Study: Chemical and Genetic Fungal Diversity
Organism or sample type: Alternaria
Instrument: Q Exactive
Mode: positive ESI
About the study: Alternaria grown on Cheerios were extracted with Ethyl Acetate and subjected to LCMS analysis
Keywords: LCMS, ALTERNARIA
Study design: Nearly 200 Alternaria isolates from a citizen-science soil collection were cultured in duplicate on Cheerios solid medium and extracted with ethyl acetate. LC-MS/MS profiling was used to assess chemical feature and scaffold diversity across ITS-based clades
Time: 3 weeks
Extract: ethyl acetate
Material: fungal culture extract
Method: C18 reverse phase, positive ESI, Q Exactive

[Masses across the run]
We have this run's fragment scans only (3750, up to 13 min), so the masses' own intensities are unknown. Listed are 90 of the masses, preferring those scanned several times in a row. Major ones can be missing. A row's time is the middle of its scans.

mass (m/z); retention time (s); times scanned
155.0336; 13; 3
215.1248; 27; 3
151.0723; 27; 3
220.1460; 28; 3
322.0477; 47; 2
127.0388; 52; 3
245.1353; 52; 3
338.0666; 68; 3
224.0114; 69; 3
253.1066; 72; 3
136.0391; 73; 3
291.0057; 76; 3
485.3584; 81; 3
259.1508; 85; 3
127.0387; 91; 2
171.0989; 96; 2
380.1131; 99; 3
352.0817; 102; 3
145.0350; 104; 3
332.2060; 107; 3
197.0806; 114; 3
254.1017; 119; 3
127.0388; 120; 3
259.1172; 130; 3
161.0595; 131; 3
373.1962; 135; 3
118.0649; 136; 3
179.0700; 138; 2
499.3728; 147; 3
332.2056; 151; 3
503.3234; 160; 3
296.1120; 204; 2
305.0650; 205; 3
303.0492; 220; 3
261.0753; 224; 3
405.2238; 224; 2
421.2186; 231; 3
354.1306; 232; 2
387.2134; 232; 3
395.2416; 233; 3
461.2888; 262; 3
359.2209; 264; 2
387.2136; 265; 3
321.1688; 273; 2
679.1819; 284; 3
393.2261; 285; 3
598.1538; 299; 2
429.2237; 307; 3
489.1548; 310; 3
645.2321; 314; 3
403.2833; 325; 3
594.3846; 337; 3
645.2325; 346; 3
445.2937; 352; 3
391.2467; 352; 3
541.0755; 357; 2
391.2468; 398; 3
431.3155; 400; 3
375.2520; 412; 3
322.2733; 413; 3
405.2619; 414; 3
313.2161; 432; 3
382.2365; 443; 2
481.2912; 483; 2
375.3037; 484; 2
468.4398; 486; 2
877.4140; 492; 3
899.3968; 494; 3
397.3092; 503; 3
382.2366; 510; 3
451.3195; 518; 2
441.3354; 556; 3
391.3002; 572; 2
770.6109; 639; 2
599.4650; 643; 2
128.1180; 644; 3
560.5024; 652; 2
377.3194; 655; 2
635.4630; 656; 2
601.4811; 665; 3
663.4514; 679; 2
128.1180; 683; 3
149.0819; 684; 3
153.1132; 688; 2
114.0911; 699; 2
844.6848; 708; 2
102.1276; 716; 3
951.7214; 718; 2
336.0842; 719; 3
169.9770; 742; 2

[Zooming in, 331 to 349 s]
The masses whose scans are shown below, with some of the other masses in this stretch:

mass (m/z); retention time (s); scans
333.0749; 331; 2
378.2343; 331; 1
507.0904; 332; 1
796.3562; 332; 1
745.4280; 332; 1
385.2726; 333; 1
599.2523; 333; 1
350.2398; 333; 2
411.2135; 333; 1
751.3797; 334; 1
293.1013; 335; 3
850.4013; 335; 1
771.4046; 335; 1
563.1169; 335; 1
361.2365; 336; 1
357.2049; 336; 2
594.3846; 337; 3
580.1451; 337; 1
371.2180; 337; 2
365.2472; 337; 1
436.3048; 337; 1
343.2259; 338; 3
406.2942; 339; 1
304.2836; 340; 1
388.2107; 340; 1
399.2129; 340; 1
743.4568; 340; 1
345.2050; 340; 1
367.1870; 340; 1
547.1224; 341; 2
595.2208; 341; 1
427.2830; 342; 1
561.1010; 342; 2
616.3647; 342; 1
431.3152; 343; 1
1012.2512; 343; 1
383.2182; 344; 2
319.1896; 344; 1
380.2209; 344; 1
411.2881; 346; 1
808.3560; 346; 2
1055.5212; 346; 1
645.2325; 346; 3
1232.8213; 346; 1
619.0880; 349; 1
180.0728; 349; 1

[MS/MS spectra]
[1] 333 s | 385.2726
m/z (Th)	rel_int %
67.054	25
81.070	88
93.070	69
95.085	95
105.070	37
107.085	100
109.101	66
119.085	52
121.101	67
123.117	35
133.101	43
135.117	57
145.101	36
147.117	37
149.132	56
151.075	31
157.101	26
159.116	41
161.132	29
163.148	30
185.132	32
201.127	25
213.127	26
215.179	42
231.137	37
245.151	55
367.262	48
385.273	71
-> The ion is C25H37O3+. Confidence 1.00. Class: Prenol lipids.
Fragment ions: 385.273 precursor; 367.262 C25H35O2+ loss of H2O; 231.137 C15H19O2+; 215.179 C16H23+; 213.127 C15H17O+; 201.127 C14H17O+; 185.132 C14H17+; 163.148 C12H19+; 161.132 C12H17+; 159.116 C12H15+; 157.101 C12H13+; 151.075 C9H11O2+; 149.132 C11H17+; 147.117 C11H15+; 145.101 C11H13+; 135.117 C10H15+; 133.101 C10H13+; 123.117 C9H15+; 119.085 C9H11+; 109.101 C8H13+; 107.085 C8H11+; 105.070 C8H9+; 95.085 C7H11+; 93.070 C7H9+; 81.070 C6H9+; 67.054 C5H7+

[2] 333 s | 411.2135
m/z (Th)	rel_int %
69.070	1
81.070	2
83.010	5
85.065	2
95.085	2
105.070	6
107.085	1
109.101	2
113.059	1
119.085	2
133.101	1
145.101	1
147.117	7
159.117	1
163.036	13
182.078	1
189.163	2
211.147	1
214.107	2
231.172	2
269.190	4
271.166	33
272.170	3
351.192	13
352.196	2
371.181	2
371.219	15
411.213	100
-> Likely formula C23H32O5 ([M+Na]+, ion C23H32NaO5+). Confidence 0.93.
Fragment ions: 411.213 precursor; 371.181 C20H28NaO5+ loss of C3H4; 351.192 C21H28NaO3+ loss of C2H4O2; 271.166 C16H24NaO2+; 269.190 C19H25O+; 231.172 C14H24NaO+; 189.163 C14H21+; 163.036 C7H8NaO3+; 159.117 C12H15+; 147.117 C11H15+; 145.101 C11H13+; 133.101 C10H13+; 119.085 C9H11+; 109.101 C8H13+; 107.085 C8H11+; 105.070 C8H9+; 95.085 C7H11+; 85.065 C5H9O+; 83.010 C2H4NaO2+; 81.070 C6H9+

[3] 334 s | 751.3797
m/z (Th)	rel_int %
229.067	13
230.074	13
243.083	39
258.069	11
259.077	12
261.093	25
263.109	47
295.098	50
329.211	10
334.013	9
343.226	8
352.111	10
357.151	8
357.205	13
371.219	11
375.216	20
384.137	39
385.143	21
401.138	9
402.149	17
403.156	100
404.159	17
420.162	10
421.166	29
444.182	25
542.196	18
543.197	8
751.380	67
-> Formula: undetermined. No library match.

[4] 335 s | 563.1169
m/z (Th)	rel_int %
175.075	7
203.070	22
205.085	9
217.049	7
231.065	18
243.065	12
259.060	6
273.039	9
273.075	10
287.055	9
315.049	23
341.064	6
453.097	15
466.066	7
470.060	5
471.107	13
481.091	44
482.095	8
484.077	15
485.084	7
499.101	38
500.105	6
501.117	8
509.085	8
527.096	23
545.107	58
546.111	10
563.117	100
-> Likely formula C29H22O12 ([M+H]+, ion C29H23O12+). Confidence 0.96.
Fragment ions: 563.117 precursor; 545.107 C29H21O11+ loss of H2O; 527.096 C29H19O10+ loss of 2 H2O; 509.085 C29H17O9+ loss of 3 H2O; 501.117 C28H21O9+ loss of CH2O3; 499.101 C28H19O9+ loss of CH2O2 + H2O; 484.077 C27H16O9+•; 481.091 C28H17O8+; 471.107 C27H19O8+ loss of C2H4O4; 466.066 C27H14O8+•; 453.097 C27H17O7+; 341.064 C18H13O7+; 315.049 C16H11O7+; 287.055 C15H11O6+; 273.075 C15H13O5+; 273.039 C14H9O6+; 259.060 C14H11O5+; 243.065 C14H11O4+; 231.065 C13H11O4+; 217.049 C12H9O4+; 205.085 C12H13O3+; 203.070 C12H11O3+; 175.075 C11H11O2+

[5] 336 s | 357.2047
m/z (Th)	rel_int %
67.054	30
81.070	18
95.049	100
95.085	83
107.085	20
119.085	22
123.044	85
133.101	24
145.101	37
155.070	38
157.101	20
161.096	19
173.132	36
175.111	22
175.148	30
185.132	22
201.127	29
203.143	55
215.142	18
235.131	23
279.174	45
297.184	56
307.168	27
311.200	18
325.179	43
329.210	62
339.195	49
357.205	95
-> The ion is C22H29O4+. Confidence 1.00. Class: Prenol lipids.
Fragment ions: 357.205 precursor; 339.195 C22H27O3+ loss of H2O; 329.210 C21H29O3+ loss of CO; 325.179 C21H25O3+ loss of CH4O; 311.200 C21H27O2+ loss of CH2O2; 307.168 C21H23O2+; 297.184 C20H25O2+ loss of C2H4O2; 279.174 C20H23O+ loss of C2H6O3; 215.142 C15H19O+; 203.143 C14H19O+; 201.127 C14H17O+; 185.132 C14H17+; 175.148 C13H19+; 175.111 C12H15O+; 173.132 C13H17+; 161.096 C11H13O+; 157.101 C12H13+; 155.070 C8H11O3+; 145.101 C11H13+; 133.101 C10H13+; 123.044 C7H7O2+; 119.085 C9H11+; 107.085 C8H11+; 95.085 C7H11+; 95.049 C6H7O+; 81.070 C6H9+; 67.054 C5H7+

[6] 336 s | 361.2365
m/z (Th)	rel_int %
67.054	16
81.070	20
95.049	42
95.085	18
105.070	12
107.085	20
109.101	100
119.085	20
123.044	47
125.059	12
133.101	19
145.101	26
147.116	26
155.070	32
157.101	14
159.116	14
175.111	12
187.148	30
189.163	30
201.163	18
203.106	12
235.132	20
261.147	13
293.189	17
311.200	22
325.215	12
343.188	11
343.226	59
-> The ion is C22H33O4+. Confidence 1.00. Class: Prenol lipids.
Fragment ions: 343.226 C22H31O3+ loss of H2O; 325.215 C22H29O2+ loss of 2 H2O; 311.200 C21H27O2+; 293.189 C21H25O+; 261.147 C16H21O3+; 235.132 C14H19O3+; 203.106 C13H15O2+; 201.163 C15H21+; 189.163 C14H21+; 187.148 C14H19+; 175.111 C12H15O+; 159.116 C12H15+; 157.101 C12H13+; 155.070 C8H11O3+; 147.116 C11H15+; 145.101 C11H13+; 133.101 C10H13+; 125.059 C7H9O2+; 123.044 C7H7O2+; 119.085 C9H11+; 109.101 C8H13+; 107.085 C8H11+; 105.070 C8H9+; 95.085 C7H11+; 95.049 C6H7O+; 81.070 C6H9+; 67.054 C5H7+

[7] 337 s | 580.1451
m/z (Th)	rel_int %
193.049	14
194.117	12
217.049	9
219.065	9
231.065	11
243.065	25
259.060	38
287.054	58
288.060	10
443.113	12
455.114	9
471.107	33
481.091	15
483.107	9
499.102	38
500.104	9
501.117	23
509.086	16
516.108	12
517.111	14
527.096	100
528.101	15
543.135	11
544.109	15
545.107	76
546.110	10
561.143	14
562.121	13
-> Comes out with scan 4, and together they fit one molecule, C29H22O12, as [M+H]+ there and [M+NH4]+ here. The ion is then C29H26NO12+.
Fragment ions: 545.107 C29H21O11+ loss of H2O + NH3; 527.096 C29H19O10+ loss of 2 H2O + NH3; 517.111 C28H21O10+ loss of CH5NO2; 509.086 C29H17O9+; 501.117 C28H21O9+ loss of CH5NO3; 499.102 C28H19O9+; 483.107 C28H19O8+; 481.091 C28H17O8+; 471.107 C27H19O8+; 443.113 C26H19O7+; 287.054 C15H11O6+; 259.060 C14H11O5+; 243.065 C14H11O4+; 231.065 C13H11O4+; 219.065 C12H11O4+; 217.049 C12H9O4+; 194.117 C11H16NO2+; 193.049 C10H9O4+

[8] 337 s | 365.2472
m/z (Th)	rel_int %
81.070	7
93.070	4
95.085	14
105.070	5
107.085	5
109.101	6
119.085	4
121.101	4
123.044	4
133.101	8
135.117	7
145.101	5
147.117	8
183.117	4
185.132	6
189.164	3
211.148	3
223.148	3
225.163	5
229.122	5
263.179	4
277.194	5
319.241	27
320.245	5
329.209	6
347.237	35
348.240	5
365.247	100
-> Best ion formula, uncertain: C25H33O2+. Confidence 0.56.
Fragment ions: 365.247 precursor; 347.237 C25H31O+ loss of H2O; 319.241 C24H31+ loss of CH2O2; 277.194 C21H25+ loss of C4H8O2; 263.179 C20H23+; 229.122 C15H17O2+; 225.163 C17H21+; 223.148 C17H19+; 211.148 C16H19+; 189.164 C14H21+; 185.132 C14H17+; 183.117 C14H15+; 147.117 C11H15+; 145.101 C11H13+; 135.117 C10H15+; 133.101 C10H13+; 123.044 C7H7O2+; 119.085 C9H11+; 109.101 C8H13+; 107.085 C8H11+; 105.070 C8H9+; 95.085 C7H11+; 93.070 C7H9+; 81.070 C6H9+

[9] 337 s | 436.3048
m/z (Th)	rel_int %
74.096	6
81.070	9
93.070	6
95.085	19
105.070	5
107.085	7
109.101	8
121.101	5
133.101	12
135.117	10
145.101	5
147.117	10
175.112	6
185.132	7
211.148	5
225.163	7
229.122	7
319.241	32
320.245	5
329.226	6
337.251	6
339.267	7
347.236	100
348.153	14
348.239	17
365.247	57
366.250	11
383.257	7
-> Likely formula C25H38O5 ([M+NH4]+, ion C25H42NO5+). Confidence 0.97.
Fragment ions: 383.257 C25H35O3+ loss of 2 H2O + NH3; 365.247 C25H33O2+; 347.236 C25H31O+; 339.267 C24H35O+; 337.251 C24H33O+; 319.241 C24H31+; 229.122 C15H17O2+; 225.163 C17H21+; 211.148 C16H19+; 185.132 C14H17+; 175.112 C12H15O+; 147.117 C11H15+; 145.101 C11H13+; 135.117 C10H15+; 133.101 C10H13+; 109.101 C8H13+; 107.085 C8H11+; 105.070 C8H9+; 95.085 C7H11+; 93.070 C7H9+; 81.070 C6H9+

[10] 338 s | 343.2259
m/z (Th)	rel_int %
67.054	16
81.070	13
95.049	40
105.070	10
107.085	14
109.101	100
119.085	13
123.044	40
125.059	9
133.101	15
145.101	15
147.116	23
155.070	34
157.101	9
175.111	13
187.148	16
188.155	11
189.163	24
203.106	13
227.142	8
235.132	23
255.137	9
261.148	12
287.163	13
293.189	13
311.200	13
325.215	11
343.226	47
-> The ion is C22H31O3+. Confidence 1.00. Class: Prenol lipids.
Fragment ions: 343.226 precursor; 325.215 C22H29O2+ loss of H2O; 311.200 C21H27O2+ loss of CH4O; 293.189 C21H25O+; 287.163 C18H23O3+ loss of C4H8; 261.148 C16H21O3+ loss of C6H10; 255.137 C17H19O2+ loss of C5H12O; 235.132 C14H19O3+; 227.142 C16H19O+; 203.106 C13H15O2+; 189.163 C14H21+; 188.155 C14H20+•; 187.148 C14H19+; 175.111 C12H15O+; 157.101 C12H13+; 155.070 C8H11O3+; 147.116 C11H15+; 145.101 C11H13+; 133.101 C10H13+; 125.059 C7H9O2+; 123.044 C7H7O2+; 119.085 C9H11+; 109.101 C8H13+; 107.085 C8H11+; 105.070 C8H9+; 95.049 C6H7O+; 81.070 C6H9+; 67.054 C5H7+

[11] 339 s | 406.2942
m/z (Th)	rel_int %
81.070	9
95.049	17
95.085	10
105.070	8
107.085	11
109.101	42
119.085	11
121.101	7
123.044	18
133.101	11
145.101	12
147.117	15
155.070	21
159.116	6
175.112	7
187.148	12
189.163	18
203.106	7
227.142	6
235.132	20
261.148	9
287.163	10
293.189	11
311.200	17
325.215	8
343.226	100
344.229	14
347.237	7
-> Likely formula C24H36O4 ([M+NH4]+, ion C24H40NO4+). Confidence 0.98. Class: Prenol lipids.
Fragment ions: 343.226 C22H31O3+; 325.215 C22H29O2+; 311.200 C21H27O2+; 293.189 C21H25O+; 261.148 C16H21O3+; 235.132 C14H19O3+; 203.106 C13H15O2+; 189.163 C14H21+; 187.148 C14H19+; 175.112 C12H15O+; 159.116 C12H15+; 155.070 C8H11O3+; 147.117 C11H15+; 145.101 C11H13+; 133.101 C10H13+; 123.044 C7H7O2+; 119.085 C9H11+; 109.101 C8H13+; 107.085 C8H11+; 105.070 C8H9+; 95.085 C7H11+; 95.049 C6H7O+; 81.070 C6H9+

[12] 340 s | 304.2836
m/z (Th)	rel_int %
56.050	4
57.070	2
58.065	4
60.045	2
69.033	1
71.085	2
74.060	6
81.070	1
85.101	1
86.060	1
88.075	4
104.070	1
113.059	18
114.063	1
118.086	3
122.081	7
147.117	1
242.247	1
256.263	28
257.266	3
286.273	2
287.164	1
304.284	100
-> The ion is C17H38NO3+. Confidence 0.99. Class: Organonitrogen compounds.
Fragment ions: 304.284 precursor; 286.273 C17H36NO2+ loss of H2O; 256.263 C16H34NO+ loss of CH4O2; 122.081 C4H12NO3+; 118.086 C5H12NO2+; 113.059 C6H9O2+; 88.075 C4H10NO+; 86.060 C4H8NO+; 74.060 C3H8NO+; 71.085 C5H11+; 60.045 C2H6NO+; 58.065 C3H8N+; 57.070 C4H9+; 56.050 C3H6N+

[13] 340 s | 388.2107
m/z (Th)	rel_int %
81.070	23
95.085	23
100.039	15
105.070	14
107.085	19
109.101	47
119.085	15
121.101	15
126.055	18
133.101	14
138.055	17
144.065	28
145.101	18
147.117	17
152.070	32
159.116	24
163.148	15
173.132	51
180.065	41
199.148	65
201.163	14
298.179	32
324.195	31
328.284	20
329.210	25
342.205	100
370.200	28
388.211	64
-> The ion is C22H30NO5+. Confidence 1.00.
Fragment ions: 388.211 precursor; 370.200 C22H28NO4+ loss of H2O; 342.205 C21H28NO3+ loss of CH2O2; 329.210 C21H29O3+ loss of CHNO2; 324.195 C21H26NO2+ loss of CH2O2 + H2O; 298.179 C19H24NO2+ loss of C3H6O3; 201.163 C15H21+; 199.148 C15H19+; 180.065 C9H10NO3+; 173.132 C13H17+; 163.148 C12H19+; 159.116 C12H15+; 152.070 C8H10NO2+; 147.117 C11H15+; 145.101 C11H13+; 144.065 C6H10NO3+; 138.055 C7H8NO2+; 133.101 C10H13+; 126.055 C6H8NO2+; 119.085 C9H11+; 109.101 C8H13+; 107.085 C8H11+; 105.070 C8H9+; 100.039 C4H6NO2+; 95.085 C7H11+; 81.070 C6H9+

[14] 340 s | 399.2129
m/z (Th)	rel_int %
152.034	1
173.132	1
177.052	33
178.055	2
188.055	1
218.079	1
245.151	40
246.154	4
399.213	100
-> Likely formula C22H32O5 ([M+Na]+, ion C22H32NaO5+). Confidence 0.98.
Fragment ions: 399.213 precursor; 245.151 C14H22NaO2+; 177.052 C8H10NaO3+

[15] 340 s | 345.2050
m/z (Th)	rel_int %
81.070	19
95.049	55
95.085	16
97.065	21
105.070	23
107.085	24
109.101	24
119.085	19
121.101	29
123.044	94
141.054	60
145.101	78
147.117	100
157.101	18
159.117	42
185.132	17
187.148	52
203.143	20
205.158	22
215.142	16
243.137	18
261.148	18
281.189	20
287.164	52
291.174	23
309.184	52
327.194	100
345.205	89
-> The ion is C21H29O4+. Confidence 1.00.
Fragment ions: 345.205 precursor; 327.194 C21H27O3+ loss of H2O; 309.184 C21H25O2+ loss of 2 H2O; 291.174 C21H23O+ loss of 3 H2O; 287.164 C18H23O3+ loss of C3H6O; 281.189 C20H25O+ loss of CH2O2 + H2O; 261.148 C16H21O3+ loss of C5H8O; 243.137 C16H19O2+; 215.142 C15H19O+; 205.158 C14H21O+; 203.143 C14H19O+; 187.148 C14H19+; 185.132 C14H17+; 159.117 C12H15+; 157.101 C12H13+; 147.117 C11H15+; 145.101 C11H13+; 141.054 C7H9O3+; 123.044 C7H7O2+; 119.085 C9H11+; 109.101 C8H13+; 107.085 C8H11+; 105.070 C8H9+; 97.065 C6H9O+; 95.085 C7H11+; 95.049 C6H7O+; 81.070 C6H9+

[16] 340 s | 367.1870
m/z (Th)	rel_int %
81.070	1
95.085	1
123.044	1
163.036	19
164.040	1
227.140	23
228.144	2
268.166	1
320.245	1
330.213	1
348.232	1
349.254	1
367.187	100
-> Likely formula C21H28O4 ([M+Na]+, ion C21H28NaO4+). Confidence 0.90.
Fragment ions: 367.187 precursor; 227.140 C14H20NaO+; 163.036 C7H8NaO3+
Possible structures for C21H28O4 [M+Na]+ (probability): CC1CC(=O)C2=C(O1)OC1(C)CCC3C(C)(C)C=CC(=O)C3(C)C1C2: 0.16; CC1CC2=C(CC3C(C)(CCC4C(C)(C)C=CC(=O)C43C)O2)C(=O)O1: 0.09; CC(C=O)=CCCC(C)C1=CCC2(C)OC3=C(CC12)C(=O)CCC3O: 0.05; something else: 0.70

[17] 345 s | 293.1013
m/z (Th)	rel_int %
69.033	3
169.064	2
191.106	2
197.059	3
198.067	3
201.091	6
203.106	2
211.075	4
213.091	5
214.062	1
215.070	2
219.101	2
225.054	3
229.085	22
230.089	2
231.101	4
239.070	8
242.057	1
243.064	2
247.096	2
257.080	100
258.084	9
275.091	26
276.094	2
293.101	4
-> [M+H]+, C15H16O6, COc1cc(O)c2c(c1)C1=CC(O)C(O)CC1(C)OC2=O, Altenuene [level 2]. Compound class: Organoheterocyclic compounds > Benzopyrans.
Fragment ions: 293.101 precursor; 275.091 C15H15O5+ loss of H2O; 257.080 C15H13O4+ loss of 2 H2O; 247.096 C14H15O4+ loss of CH2O2; 239.070 C15H11O3+ loss of 3 H2O; 231.101 C14H15O3+ loss of CH2O3; 229.085 C14H13O3+ loss of CH2O2 + H2O; 225.054 C14H9O3+; 219.101 C13H15O3+ loss of C2H2O3; 215.070 C13H11O3+ loss of C2H6O3; 213.091 C14H13O2+ loss of CH4O4; 211.075 C14H11O2+; 203.106 C13H15O2+ loss of C2H2O4; 201.091 C13H13O2+ loss of C2H4O4; 197.059 C13H9O2+; 191.106 C12H15O2+; 169.064 C12H9O+

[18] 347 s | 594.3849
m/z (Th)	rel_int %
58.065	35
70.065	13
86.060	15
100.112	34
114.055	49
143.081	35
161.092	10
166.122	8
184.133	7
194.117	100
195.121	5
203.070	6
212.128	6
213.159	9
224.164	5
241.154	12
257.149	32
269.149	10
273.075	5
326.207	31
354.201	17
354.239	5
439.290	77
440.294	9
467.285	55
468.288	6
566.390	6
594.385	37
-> Likely formula C30H51N5O7 ([M+H]+, ion C30H52N5O7+). Confidence 1.00. Class: Peptidomimetics.
Fragment ions: 594.385 precursor; 566.390 C29H52N5O6+ loss of CO; 467.285 C23H39N4O6+; 439.290 C22H39N4O5+; 354.239 C18H32N3O4+; 354.201 C17H28N3O5+; 326.207 C16H28N3O4+; 273.075 C15H13O5+; 269.149 C13H21N2O4+; 257.149 C12H21N2O4+; 241.154 C12H21N2O3+; 224.164 C13H22NO2+; 213.159 C11H21N2O2+; 212.128 C11H18NO3+; 203.070 C12H11O3+; 194.117 C11H16NO2+; 184.133 C10H18NO2+; 166.122 C10H16NO+; 161.092 C6H13N2O3+; 143.081 C6H11N2O2+; 114.055 C5H8NO2+; 100.112 C6H14N+; 86.060 C4H8NO+; 70.065 C4H8N+; 58.065 C3H8N+

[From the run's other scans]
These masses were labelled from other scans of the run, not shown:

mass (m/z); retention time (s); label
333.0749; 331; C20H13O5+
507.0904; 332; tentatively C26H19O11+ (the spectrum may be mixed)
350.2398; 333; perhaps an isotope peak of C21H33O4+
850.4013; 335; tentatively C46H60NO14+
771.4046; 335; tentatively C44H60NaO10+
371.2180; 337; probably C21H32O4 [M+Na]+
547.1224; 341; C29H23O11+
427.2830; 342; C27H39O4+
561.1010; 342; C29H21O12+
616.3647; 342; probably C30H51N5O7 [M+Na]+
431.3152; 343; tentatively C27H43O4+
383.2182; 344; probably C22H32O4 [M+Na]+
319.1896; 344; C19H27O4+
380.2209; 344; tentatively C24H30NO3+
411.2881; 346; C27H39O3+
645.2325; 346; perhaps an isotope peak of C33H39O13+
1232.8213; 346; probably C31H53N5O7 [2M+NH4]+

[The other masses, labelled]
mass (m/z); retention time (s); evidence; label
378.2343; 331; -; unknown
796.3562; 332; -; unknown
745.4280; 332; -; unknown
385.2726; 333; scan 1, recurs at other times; C25H37O3+ (perhaps background, or a peak's tail)
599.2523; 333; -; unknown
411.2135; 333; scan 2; probably C23H32O5 [M+Na]+
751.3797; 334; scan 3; unknown
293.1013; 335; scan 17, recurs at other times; putatively Altenuene, C15H16O6 [M+H]+ (perhaps background, or a peak's tail)
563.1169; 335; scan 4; probably C29H22O12 [M+H]+
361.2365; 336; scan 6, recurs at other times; C22H33O4+ (perhaps background, or a peak's tail)
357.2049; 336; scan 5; C22H29O4+
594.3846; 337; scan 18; probably C30H51N5O7 [M+H]+
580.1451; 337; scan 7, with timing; probably [M+NH4]+ of the molecule that gives 563.1169 (C29H22O12)
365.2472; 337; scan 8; tentatively C25H33O2+
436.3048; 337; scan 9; probably C25H38O5 [M+NH4]+
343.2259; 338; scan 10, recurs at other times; C22H31O3+ (perhaps background, or a peak's tail)
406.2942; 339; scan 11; probably C24H36O4 [M+NH4]+
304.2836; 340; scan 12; C17H38NO3+
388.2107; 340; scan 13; C22H30NO5+
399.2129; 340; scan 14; probably C22H32O5 [M+Na]+
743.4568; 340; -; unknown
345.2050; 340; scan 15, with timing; probably [M+H]+ of the molecule that gives 367.1870 (C21H28O4)
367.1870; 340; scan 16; probably C21H28O4 [M+Na]+
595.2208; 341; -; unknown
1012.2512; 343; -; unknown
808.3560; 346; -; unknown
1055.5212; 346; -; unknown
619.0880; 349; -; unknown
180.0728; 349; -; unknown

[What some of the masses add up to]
- At 335 s, 2 masses probably come from one molecule, C29H22O12: 563.1169 [M+H]+ and 580.1451 [M+NH4]+.
- At 340 s, 2 masses probably come from one molecule, C21H28O4: 367.1870 [M+Na]+ and 345.2050 [M+H]+.